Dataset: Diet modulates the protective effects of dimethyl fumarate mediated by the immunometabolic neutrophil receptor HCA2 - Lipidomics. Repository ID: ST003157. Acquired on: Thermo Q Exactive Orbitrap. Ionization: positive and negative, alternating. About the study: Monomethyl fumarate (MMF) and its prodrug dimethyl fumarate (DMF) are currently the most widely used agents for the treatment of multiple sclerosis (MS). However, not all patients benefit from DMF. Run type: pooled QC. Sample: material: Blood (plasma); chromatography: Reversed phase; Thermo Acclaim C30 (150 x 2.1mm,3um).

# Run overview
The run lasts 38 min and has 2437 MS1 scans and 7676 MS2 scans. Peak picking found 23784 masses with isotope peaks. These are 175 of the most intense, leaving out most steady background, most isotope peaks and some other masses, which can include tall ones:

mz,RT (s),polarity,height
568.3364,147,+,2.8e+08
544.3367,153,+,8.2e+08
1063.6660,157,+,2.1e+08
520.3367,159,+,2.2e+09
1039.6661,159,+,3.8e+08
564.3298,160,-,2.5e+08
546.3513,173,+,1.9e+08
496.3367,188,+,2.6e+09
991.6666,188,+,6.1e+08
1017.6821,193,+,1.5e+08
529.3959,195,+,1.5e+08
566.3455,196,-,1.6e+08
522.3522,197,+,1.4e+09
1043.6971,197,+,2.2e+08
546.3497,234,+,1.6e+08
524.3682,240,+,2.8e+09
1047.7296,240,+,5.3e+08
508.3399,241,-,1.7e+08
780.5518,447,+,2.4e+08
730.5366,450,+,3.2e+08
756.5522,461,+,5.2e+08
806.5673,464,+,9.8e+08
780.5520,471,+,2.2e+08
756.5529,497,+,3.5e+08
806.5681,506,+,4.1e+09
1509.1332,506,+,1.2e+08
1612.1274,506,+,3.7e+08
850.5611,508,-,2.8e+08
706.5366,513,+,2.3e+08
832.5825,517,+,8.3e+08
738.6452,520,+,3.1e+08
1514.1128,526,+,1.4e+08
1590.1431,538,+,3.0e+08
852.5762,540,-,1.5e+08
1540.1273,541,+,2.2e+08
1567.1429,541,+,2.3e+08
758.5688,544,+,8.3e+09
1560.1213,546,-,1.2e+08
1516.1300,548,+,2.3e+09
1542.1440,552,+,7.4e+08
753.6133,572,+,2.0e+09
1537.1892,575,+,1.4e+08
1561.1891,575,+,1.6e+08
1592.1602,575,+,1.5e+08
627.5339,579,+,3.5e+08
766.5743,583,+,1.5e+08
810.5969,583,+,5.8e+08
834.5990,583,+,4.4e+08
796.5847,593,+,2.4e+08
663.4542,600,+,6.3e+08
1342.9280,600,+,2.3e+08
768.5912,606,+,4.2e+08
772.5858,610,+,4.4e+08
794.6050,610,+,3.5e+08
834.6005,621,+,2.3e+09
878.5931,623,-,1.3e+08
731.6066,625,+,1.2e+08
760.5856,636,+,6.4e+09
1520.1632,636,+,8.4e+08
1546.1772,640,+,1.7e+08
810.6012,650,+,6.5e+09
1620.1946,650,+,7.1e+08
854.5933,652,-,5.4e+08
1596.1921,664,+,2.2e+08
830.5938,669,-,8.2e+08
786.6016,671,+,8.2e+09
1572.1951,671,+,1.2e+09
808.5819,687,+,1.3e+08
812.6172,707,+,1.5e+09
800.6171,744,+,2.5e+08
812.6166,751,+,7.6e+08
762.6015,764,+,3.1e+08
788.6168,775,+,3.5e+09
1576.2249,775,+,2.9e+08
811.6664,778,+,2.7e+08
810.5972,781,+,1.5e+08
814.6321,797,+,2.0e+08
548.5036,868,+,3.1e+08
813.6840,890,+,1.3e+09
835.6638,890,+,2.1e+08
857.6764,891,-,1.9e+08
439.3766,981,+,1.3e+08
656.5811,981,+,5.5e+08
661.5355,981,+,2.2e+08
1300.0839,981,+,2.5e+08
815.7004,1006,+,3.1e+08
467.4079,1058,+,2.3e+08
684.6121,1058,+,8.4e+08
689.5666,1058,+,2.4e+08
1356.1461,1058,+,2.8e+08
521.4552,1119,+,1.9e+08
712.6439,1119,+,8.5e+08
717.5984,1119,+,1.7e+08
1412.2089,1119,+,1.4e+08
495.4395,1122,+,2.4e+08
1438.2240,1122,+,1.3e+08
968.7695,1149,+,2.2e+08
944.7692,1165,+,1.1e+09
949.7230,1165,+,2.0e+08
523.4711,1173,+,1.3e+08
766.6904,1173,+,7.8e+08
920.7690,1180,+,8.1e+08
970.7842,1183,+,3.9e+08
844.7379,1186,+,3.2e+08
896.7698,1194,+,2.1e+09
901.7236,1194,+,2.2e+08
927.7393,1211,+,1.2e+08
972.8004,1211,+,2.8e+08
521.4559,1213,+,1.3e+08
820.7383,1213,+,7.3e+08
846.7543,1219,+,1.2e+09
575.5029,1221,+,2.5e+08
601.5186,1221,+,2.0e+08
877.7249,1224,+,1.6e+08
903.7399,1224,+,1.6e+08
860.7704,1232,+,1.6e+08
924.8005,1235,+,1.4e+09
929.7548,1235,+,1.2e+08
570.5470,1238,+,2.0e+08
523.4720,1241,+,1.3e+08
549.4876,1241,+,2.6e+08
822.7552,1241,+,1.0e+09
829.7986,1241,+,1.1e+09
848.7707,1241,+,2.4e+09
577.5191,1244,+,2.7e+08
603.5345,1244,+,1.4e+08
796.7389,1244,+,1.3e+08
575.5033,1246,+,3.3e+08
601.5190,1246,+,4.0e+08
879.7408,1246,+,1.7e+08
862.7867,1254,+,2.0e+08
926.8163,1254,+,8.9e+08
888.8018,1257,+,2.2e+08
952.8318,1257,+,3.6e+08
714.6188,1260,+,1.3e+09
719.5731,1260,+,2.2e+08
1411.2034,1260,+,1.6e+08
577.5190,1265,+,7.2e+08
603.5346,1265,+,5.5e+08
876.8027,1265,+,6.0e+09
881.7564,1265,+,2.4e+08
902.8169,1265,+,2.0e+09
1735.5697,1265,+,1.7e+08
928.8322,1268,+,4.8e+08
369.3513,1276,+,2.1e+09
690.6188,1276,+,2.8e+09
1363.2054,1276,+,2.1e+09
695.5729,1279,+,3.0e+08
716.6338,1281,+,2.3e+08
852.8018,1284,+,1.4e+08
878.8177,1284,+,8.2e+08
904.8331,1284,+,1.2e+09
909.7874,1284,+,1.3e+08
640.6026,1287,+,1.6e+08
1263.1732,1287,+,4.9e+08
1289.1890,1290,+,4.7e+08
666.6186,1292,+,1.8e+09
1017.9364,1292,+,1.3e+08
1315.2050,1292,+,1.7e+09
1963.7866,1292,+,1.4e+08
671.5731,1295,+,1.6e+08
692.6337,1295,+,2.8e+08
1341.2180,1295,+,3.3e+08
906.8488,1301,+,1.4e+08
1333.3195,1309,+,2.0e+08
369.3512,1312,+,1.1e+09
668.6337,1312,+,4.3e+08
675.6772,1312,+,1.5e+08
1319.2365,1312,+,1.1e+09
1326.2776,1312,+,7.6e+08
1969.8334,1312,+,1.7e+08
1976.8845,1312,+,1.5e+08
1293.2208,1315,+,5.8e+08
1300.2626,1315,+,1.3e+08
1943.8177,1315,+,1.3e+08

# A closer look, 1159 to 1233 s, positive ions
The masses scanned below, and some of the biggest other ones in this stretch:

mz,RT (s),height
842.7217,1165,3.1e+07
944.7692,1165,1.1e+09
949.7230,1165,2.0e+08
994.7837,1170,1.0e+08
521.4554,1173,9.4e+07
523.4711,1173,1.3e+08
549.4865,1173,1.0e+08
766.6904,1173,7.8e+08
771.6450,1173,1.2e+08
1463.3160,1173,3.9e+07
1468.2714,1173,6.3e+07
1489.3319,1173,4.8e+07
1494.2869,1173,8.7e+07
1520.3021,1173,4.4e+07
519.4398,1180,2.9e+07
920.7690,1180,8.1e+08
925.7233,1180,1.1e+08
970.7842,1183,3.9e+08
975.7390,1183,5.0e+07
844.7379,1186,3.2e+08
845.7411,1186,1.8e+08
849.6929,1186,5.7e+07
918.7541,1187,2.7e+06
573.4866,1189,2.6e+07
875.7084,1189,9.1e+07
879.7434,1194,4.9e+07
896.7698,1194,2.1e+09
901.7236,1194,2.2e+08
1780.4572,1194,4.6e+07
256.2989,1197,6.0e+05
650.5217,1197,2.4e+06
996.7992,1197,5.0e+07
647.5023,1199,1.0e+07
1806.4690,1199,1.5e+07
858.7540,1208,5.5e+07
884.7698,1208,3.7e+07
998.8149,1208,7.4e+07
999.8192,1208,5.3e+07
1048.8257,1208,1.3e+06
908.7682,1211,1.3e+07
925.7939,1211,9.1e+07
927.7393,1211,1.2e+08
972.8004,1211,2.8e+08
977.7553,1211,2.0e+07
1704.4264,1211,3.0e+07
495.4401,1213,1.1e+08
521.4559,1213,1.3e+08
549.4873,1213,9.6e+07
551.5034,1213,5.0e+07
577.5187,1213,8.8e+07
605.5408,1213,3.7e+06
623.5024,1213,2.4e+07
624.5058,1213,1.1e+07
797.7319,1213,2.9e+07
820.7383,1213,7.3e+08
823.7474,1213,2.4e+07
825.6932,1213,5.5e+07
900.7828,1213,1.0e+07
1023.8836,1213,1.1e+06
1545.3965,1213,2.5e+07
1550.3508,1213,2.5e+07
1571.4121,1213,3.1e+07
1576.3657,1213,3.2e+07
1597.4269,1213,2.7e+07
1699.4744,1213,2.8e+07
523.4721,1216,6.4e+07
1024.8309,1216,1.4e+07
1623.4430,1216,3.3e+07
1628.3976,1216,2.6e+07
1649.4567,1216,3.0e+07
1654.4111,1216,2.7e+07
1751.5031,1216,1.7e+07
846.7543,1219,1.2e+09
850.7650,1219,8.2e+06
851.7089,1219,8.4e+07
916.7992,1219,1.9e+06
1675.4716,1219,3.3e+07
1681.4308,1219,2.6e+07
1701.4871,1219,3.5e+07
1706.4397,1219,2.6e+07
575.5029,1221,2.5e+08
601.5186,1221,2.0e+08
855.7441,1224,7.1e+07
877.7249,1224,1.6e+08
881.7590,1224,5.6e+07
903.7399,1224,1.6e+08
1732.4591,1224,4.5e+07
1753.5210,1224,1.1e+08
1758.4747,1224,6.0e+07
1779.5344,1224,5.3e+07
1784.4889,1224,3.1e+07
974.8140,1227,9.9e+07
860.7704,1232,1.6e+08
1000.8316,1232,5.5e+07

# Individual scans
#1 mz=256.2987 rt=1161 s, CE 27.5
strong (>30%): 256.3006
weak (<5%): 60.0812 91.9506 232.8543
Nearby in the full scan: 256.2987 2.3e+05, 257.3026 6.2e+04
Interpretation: Best ion formula, uncertain: C17H38N+.

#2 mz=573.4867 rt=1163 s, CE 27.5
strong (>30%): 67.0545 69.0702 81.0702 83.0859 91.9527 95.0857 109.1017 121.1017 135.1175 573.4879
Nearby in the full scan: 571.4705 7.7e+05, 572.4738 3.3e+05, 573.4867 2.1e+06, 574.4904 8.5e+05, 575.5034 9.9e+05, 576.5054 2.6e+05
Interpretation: Low-mass fragments fit 95.0857 C7H11+, 83.0859 C6H11+, 81.0702 C6H9+, 69.0702 C5H9+, 67.0545 C5H7+.

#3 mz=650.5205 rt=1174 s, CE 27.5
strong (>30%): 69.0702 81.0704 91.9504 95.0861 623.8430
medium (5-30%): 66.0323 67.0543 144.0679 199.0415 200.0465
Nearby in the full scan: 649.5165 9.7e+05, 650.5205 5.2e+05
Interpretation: Best ion formula, uncertain: C43H69O4+. The selected precursor is its M+1 isotope peak.

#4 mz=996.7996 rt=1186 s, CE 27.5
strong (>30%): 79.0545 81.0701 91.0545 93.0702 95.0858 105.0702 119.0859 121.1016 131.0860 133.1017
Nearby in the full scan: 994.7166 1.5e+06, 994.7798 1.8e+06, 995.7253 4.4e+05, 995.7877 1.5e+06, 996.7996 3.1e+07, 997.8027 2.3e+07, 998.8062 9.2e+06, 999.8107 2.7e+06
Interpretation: Assigned product ions: 119.0859 C9H11+, 95.0858 C7H11+, 81.0701 C6H9+. Best ion formula, uncertain: C65H106NO6+.

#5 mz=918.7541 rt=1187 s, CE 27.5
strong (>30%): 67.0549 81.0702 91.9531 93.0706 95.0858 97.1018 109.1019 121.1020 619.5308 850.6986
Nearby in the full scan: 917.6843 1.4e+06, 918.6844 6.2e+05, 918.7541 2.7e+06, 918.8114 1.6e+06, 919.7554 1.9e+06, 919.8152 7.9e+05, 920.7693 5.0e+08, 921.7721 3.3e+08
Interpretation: Fragments: 850.6986 C54H92NO6+, 95.0858 C7H11+, 81.0702 C6H9+. The ion is C59H100NO6+. Class: Glycerolipids.

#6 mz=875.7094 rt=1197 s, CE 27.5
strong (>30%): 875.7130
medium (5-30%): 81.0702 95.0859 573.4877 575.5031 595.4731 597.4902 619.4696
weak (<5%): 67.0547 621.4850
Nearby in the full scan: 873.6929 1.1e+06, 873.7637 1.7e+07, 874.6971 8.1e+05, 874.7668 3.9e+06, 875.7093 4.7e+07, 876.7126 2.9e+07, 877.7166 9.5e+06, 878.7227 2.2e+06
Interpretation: Assigned product ions: 619.4696 C39H64NaO4+, 95.0859 C7H11+, 81.0702 C6H9+. C55H96NaO6+; most likely C55H96O6 as [M+Na]+. No structure assigned. Class: Glycerolipids.

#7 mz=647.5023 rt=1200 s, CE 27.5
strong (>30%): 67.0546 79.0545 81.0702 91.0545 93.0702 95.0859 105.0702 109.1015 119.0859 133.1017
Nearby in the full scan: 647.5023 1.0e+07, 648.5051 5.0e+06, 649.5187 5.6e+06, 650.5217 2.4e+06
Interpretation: The ion is C41H68NaO4+. This ion alone may not settle the call.

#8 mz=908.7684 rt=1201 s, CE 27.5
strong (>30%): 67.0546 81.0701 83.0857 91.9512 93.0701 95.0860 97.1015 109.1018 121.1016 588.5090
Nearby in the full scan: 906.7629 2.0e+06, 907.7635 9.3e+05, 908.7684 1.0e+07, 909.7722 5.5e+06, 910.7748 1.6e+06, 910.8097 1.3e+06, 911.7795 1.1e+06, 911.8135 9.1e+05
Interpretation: C58H102NO6+; most likely C58H98O6 as [M+NH4]+. No structure assigned. Class: Glycerolipids. A better scan would help confirm this.

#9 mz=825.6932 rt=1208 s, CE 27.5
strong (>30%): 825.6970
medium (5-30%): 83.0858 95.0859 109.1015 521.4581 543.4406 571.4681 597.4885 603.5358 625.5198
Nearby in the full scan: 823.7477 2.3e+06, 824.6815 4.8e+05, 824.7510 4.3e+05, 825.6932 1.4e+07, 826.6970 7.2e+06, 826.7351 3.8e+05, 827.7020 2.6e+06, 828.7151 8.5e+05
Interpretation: Fragment formulas: 625.5198 C39H70NaO4+, 597.4885 C37H66NaO4+, 571.4681 C35H64NaO4+, 95.0859 C7H11+. C51H94NaO6+; most likely C51H94O6 as [M+Na]+. No structure assigned. Class: Glycerolipids.

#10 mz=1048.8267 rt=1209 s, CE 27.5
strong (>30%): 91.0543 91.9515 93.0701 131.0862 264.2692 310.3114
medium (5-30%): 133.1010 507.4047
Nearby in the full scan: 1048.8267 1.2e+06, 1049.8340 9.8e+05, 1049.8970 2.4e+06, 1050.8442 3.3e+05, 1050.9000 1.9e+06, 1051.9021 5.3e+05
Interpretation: The ion is C69H110NO6+. Class: Glycerolipids. A better scan would help confirm this.

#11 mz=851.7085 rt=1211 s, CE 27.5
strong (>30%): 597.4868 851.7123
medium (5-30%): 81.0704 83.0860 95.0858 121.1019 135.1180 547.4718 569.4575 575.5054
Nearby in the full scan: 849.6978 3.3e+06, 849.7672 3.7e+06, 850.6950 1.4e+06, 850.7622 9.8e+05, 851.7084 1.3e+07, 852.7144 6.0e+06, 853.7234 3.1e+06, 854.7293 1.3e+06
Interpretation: Assigned ions: 95.0858 C7H11+, 83.0860 C6H11+. C53H96NaO6+; most likely C53H96O6 as [M+Na]+. No structure assigned. Class: Glycerolipids.

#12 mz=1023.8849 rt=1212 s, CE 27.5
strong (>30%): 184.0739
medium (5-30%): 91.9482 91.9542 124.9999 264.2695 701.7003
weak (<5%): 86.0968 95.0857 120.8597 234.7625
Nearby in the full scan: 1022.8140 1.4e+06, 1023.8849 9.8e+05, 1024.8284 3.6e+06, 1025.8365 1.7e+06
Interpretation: Assigned product ions: 701.7003 C44H94O3P+, 264.2695 C18H34N+, 184.0739 C5H15NO4P+, 86.0968 C5H12N+. [M+H]+ of C61H119N2O7P; a weak lead is CCCCCCCCC=CCCCCCC(=O)NC(COP(=O)([O-])OCC[N+](C)(C)C)C(C=CCCCCCCCCCCC)OC(=O)CCCCCCCCCCCCCCCCCCCCCCC or something close to it.

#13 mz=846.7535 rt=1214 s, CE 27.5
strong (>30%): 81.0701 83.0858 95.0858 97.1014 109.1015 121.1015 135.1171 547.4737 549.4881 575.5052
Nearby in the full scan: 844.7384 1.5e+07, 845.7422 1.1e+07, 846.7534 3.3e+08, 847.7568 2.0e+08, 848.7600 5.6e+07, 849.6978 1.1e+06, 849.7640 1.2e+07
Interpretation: Comes out with scan 11, and the two masses fit one molecule, C53H96O6, as [M+Na]+ there and [M+NH4]+ here. Assigned ions: 575.5052 C37H67O4+, 547.4737 C35H63O4+, 95.0858 C7H11+, 81.0701 C6H9+. Lipid: TG 50:3 (C53H96O6, [M+NH4]+).

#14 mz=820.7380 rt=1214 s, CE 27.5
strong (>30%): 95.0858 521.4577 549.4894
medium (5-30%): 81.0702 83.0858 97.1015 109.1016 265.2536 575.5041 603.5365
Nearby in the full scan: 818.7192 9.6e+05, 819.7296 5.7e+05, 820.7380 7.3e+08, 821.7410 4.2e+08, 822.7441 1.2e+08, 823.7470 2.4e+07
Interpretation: Elutes with scan 9, and the two masses fit one molecule, C51H94O6, as [M+Na]+ there and [M+NH4]+ here. Assigned product ions: 549.4894 C35H65O4+, 521.4577 C33H61O4+, 95.0858 C7H11+, 81.0702 C6H9+. Level 3: TG 48:2 | C51H94O6 | [M+NH4]+. Sum composition; the individual chains are not resolved.

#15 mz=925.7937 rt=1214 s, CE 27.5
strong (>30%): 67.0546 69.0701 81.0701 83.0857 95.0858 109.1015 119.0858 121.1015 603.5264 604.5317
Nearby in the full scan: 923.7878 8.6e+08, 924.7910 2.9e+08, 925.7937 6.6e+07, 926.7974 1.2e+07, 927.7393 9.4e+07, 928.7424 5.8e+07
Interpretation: The ion is C58H105N2O6+. This ion alone may not settle the call.

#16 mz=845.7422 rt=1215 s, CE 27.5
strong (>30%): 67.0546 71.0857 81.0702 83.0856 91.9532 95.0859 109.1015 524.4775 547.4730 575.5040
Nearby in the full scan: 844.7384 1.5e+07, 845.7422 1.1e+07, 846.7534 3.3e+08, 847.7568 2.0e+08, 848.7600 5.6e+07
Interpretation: Best ion formula, uncertain: C53H98NO6+.

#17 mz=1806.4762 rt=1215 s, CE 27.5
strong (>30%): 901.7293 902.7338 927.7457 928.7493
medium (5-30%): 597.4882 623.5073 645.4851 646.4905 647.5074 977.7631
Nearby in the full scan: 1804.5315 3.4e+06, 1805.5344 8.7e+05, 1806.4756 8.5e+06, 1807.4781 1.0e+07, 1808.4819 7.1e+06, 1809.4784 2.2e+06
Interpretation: Best ion formula, uncertain: C118H197O12+. This ion alone may not settle the call. Some main peaks are unassigned, so the spectrum may be mixed.

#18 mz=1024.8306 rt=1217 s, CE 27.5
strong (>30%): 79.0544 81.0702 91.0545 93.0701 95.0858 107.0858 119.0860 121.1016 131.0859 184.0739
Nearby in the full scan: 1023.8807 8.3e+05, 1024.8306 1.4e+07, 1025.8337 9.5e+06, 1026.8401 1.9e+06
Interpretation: Assigned product ions: 95.0858 C7H11+, 93.0701 C7H9+, 91.0545 C7H7+. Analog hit: TG 58:8 | [M+NH4]+ | delta +76.0313 | +C6H4. That gives C67H106O6 ([M+NH4]+). Treat the relationship as a lead only.

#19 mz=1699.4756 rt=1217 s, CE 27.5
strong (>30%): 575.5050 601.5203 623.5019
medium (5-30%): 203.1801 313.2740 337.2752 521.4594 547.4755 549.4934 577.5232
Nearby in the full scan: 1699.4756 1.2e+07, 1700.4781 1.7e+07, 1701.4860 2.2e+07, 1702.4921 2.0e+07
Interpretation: Best ion formula, uncertain: C108H196NO12+. This ion alone may not settle the call. Some main peaks are unassigned, so the spectrum may be mixed.

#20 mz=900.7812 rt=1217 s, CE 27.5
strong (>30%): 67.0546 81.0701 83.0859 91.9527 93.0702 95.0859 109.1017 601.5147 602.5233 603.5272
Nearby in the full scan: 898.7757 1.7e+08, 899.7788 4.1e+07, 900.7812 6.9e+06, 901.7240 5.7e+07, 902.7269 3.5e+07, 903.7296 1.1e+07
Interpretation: Best ion formula, uncertain: C57H104NO6+. The selected precursor is its M+2 isotope peak.

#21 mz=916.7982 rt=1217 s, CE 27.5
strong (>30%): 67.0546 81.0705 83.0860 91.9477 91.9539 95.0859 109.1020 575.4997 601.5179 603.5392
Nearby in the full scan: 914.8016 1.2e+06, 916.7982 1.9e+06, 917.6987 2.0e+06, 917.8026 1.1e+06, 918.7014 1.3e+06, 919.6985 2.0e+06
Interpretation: Best ion formula, uncertain: C57H106NO7+. This ion alone may not settle the call.

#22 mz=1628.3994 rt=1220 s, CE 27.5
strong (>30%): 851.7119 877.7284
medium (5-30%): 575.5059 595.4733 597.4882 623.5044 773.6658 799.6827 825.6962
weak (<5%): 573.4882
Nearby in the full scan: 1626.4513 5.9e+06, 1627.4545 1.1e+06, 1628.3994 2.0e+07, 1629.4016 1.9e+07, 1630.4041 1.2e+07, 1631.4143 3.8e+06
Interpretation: Comes out with scan 14, and the two masses fit one molecule, C51H94O6, as [M+NH4]+ there and [2M+Na]+ here. That would make the ion C102H188NaO12+.

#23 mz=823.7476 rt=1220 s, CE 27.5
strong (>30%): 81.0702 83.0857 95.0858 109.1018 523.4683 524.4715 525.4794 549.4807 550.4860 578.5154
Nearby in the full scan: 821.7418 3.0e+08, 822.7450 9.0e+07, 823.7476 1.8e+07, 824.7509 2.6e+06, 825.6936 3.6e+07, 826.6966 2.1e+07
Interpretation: Best ion formula, uncertain: C50H99N2O6+. This ion alone may not settle the call.

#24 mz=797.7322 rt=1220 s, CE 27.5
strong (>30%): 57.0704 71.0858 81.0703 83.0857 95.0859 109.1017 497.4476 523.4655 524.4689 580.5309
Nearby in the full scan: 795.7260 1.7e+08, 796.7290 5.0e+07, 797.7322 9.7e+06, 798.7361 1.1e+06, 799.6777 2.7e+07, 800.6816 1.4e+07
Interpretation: Low-mass fragments fit 109.1017 C8H13+, 95.0859 C7H11+, 81.0703 C6H9+, 71.0858 C5H11+, 57.0704 C4H9+.

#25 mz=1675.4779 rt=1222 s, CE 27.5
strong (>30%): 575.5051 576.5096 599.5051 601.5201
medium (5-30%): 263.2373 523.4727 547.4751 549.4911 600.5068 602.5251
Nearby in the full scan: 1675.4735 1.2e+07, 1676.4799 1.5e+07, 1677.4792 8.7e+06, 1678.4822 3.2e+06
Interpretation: Elutes with scan 13, and the two masses fit one molecule, C53H96O6, as [M+NH4]+ there and [2M+NH4]+ here. That would make the ion C106H196NO12+.

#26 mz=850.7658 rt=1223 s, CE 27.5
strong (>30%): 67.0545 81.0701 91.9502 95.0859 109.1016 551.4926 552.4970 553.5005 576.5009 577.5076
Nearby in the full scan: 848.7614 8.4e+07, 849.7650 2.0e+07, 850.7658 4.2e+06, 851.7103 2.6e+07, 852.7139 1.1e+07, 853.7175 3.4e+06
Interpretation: Low-mass fragments fit 109.1016 C8H13+, 95.0859 C7H11+, 81.0701 C6H9+, 67.0545 C5H7+.

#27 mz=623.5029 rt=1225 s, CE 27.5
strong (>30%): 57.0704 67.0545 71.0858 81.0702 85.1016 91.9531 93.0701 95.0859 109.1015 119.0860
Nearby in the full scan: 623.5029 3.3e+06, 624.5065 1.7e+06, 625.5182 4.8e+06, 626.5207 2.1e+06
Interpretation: Assigned ions: 95.0859 C7H11+, 93.0701 C7H9+, 81.0702 C6H9+, 71.0858 C5H11+, 67.0545 C5H7+, 57.0704 C4H9+. Best ion formula, uncertain: C41H67O4+.

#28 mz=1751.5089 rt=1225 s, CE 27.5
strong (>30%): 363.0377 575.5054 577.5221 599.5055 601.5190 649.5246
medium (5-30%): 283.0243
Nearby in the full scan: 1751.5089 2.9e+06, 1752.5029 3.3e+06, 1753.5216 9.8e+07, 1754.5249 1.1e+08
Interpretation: The ion is C112H200NO12+. This ion alone may not settle the call. Some main peaks are unassigned, so the spectrum may be mixed.

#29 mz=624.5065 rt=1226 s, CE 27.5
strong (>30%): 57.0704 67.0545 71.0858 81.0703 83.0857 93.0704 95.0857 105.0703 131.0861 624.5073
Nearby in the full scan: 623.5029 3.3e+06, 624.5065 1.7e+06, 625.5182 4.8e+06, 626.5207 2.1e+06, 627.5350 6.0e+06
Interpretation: Best ion formula, uncertain: C41H67O4+.

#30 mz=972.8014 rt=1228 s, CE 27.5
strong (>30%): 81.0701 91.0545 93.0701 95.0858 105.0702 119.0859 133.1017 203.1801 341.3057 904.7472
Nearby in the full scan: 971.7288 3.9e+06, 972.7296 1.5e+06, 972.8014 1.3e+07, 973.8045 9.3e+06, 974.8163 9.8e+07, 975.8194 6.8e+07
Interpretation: Peaks explained: 904.7472 C58H98NO6+, 203.1801 C15H23+, 119.0859 C9H11+, 95.0858 C7H11+, 91.0545 C7H7+, 81.0701 C6H9+. The ion is C63H106NO6+. Class: Glycerolipids.

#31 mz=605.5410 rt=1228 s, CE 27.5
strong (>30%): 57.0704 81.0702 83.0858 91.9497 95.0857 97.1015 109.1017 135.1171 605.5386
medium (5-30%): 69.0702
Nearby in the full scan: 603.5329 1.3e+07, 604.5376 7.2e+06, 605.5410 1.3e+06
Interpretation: Best ion formula, uncertain: C39H71O4+. The selected precursor is its M+2 isotope peak.

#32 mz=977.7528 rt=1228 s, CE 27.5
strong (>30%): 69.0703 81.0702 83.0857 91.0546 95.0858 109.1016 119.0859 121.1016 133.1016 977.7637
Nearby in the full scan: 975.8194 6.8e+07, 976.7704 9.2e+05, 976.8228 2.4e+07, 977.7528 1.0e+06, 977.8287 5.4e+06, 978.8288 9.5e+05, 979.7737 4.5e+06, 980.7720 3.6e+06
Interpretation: Best ion formula, uncertain: C63H102NaO6+. The spectrum may be mixed.

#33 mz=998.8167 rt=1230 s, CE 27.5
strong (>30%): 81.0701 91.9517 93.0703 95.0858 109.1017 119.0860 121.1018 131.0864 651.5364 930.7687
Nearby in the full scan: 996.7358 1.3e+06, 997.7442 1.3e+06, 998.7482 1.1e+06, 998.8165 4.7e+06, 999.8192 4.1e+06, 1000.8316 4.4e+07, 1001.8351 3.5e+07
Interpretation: Assigned ions: 651.5364 C43H71O4+, 95.0858 C7H11+, 93.0703 C7H9+, 81.0701 C6H9+. The ion is C65H108NO6+. Class: Glycerolipids.

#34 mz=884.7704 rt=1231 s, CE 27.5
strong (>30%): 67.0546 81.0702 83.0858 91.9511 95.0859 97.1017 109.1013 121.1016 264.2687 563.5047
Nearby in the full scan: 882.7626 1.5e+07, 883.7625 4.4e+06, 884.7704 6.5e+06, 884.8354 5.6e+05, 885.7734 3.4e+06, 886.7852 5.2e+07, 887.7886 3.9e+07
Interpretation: Assigned ions: 95.0859 C7H11+, 81.0702 C6H9+. The ion is C56H102NO6+. Class: Glycerolipids.

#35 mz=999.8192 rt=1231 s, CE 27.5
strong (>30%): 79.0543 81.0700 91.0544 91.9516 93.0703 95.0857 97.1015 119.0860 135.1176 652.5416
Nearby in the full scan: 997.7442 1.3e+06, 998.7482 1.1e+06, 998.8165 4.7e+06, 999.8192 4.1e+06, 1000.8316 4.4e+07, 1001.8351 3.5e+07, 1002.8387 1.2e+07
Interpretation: The ion is C65H108NO6+. Class: Glycerolipids. The selected precursor is its M+1 isotope peak.

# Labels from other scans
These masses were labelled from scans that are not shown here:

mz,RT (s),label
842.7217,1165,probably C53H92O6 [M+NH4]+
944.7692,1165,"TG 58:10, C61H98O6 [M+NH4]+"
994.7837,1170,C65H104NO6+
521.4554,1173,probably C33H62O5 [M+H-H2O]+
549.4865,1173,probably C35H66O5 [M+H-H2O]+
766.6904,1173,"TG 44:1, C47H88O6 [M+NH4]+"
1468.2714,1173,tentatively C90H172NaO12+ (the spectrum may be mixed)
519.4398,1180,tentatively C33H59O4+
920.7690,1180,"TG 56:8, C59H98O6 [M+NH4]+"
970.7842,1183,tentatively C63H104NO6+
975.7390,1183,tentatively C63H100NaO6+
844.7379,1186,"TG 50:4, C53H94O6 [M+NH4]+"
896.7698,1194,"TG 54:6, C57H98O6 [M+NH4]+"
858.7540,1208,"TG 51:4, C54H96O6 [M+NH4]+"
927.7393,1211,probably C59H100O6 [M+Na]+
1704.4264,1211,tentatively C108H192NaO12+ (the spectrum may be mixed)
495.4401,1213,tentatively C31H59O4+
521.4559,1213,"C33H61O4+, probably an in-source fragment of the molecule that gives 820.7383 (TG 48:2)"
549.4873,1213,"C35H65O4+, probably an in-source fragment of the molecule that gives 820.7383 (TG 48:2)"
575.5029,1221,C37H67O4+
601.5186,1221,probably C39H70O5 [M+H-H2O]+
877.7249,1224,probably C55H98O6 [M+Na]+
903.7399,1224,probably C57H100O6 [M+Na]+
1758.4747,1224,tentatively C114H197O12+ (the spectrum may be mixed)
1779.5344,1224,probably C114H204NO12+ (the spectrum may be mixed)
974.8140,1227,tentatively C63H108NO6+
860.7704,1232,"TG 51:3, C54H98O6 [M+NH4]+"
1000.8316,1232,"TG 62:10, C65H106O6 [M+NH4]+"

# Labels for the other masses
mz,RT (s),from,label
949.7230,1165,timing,probably [M+Na]+ of the molecule that gives 944.7692 (TG 58:10)
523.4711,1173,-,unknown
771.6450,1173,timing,probably [M+Na]+ of the molecule that gives 766.6904 (TG 44:1)
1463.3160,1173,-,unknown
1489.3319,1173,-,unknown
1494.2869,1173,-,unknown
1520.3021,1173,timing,probably [2M+Na]+ of the molecule that gives 766.6904 (TG 44:1)
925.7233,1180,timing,probably [M+Na]+ of the molecule that gives 920.7690 (TG 56:8)
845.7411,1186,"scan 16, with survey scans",probably an isotope peak of 844.7379
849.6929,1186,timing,probably [M+Na]+ of the molecule that gives 844.7379 (TG 50:4)
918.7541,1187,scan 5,C59H100NO6+
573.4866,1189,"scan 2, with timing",probably an in-source fragment of the molecule that gives 875.7084 (C55H96O6)
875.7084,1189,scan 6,probably C55H96O6 [M+Na]+
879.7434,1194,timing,probably [M+H]+ of the molecule that gives 896.7698 (TG 54:6)
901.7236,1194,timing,probably [M+Na]+ of the molecule that gives 896.7698 (TG 54:6)
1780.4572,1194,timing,probably [2M+Na]+ of the molecule that gives 896.7698 (TG 54:6)
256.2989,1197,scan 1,tentatively C17H38N+
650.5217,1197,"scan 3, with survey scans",probably an isotope peak of 649.5182
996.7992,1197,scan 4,tentatively C65H106NO6+
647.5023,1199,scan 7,probably C41H68NaO4+
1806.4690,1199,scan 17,tentatively C118H197O12+ (the spectrum may be mixed)
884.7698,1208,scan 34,C56H102NO6+
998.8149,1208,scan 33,C65H108NO6+
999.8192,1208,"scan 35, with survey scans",probably an isotope peak of 998.8149
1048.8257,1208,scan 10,probably C69H110NO6+
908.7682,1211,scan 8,probably C58H98O6 [M+NH4]+
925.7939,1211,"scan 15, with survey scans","probably an isotope peak of 922.7849, and not the ion that its scan alone suggests"
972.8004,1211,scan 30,C63H106NO6+
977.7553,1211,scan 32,tentatively C63H102NaO6+ (the spectrum may be mixed)
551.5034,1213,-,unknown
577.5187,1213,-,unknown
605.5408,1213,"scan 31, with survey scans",probably an isotope peak of 603.5333
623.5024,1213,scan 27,tentatively C41H67O4+
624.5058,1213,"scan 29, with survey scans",probably an isotope peak of 623.5024
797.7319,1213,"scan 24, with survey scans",probably an isotope peak of 794.7227
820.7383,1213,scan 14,"TG 48:2, C51H94O6 [M+NH4]+"
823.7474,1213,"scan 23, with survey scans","probably an isotope peak of 820.7383, and not the ion that its scan alone suggests"
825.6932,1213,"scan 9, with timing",probably [M+Na]+ of the molecule that gives 820.7383 (TG 48:2)
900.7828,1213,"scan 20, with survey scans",probably an isotope peak of 896.7698
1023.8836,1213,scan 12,"tentatively CCCCCCCCC=CCCCCCC(=O)NC(COP(=O)([O-])OCC[N+](C)(C)C)C(C=CCCCCCCCCCCC)OC(=O)CCCCCCCCCCCCCCCCCCCCCCC or an isomer, C61H119N2O7P [M+H]+"
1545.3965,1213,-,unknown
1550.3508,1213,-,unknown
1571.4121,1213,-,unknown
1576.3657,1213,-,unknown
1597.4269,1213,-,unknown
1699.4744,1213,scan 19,tentatively C108H196NO12+ (the spectrum may be mixed)
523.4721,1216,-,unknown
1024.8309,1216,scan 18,probably C67H106O6 [M+NH4]+
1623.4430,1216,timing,probably [2M+NH4]+ of the molecule that gives 820.7383 (TG 48:2)
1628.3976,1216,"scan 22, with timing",probably [2M+Na]+ of the molecule that gives 820.7383 (TG 48:2)
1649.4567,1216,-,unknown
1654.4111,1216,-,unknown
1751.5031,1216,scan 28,probably C112H200NO12+ (the spectrum may be mixed)
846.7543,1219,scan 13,"TG 50:3, C53H96O6 [M+NH4]+"
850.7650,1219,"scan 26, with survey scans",probably an isotope peak of 846.7543
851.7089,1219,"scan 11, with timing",probably [M+Na]+ of the molecule that gives 846.7543 (TG 50:3)
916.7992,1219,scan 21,tentatively C57H106NO7+
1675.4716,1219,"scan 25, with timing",probably [2M+NH4]+ of the molecule that gives 846.7543 (TG 50:3)
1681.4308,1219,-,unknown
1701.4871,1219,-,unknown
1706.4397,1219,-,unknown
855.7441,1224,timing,probably [M+H]+ of the molecule that gives 877.7249 (C55H98O6)
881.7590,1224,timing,probably [M+H]+ of the molecule that gives 903.7399 (C57H100O6)
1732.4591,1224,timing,probably [2M+Na]+ of the molecule that gives 877.7249 (C55H98O6)
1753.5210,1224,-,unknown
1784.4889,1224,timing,probably [2M+Na]+ of the molecule that gives 903.7399 (C57H100O6)

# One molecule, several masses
- At 1165 s, 2 masses probably come from one molecule, TG 58:10 (C61H98O6): 944.7692 [M+NH4]+ and 949.7230 [M+Na]+.
- At 1173 s, 3 masses probably come from one molecule, TG 44:1 (C47H88O6): 766.6904 [M+NH4]+, 771.6450 [M+Na]+ and 1520.3021 [2M+Na]+.
- At 1180 s, 2 masses probably come from one molecule, TG 56:8 (C59H98O6): 920.7690 [M+NH4]+ and 925.7233 [M+Na]+.
- At 1186 s, 2 masses probably come from one molecule, TG 50:4 (C53H94O6): 844.7379 [M+NH4]+ and 849.6929 [M+Na]+.
- At 1189 s, 2 masses probably come from one molecule, C55H96O6: 875.7084 [M+Na]+ and 573.4866 fragment.
- At 1194 s, 4 masses probably come from one molecule, TG 54:6 (C57H98O6): 896.7698 [M+NH4]+, 879.7434 [M+H]+, 901.7236 [M+Na]+ and 1780.4572 [2M+Na]+.
- At 1213 s, 6 masses probably come from one molecule, TG 48:2 (C51H94O6): 820.7383 [M+NH4]+, 825.6932 [M+Na]+, 1628.3976 [2M+Na]+, 1623.4430 [2M+NH4]+, 521.4559 fragment and 549.4873 fragment.
- At 1219 s, 3 masses probably come from one molecule, TG 50:3 (C53H96O6): 846.7543 [M+NH4]+, 851.7089 [M+Na]+ and 1675.4716 [2M+NH4]+.
- At 1224 s, 3 masses probably come from one molecule, C55H98O6: 877.7249 [M+Na]+, 855.7441 [M+H]+ and 1732.4591 [2M+Na]+.
- At 1224 s, 3 masses probably come from one molecule, C57H100O6: 903.7399 [M+Na]+, 881.7590 [M+H]+ and 1784.4889 [2M+Na]+.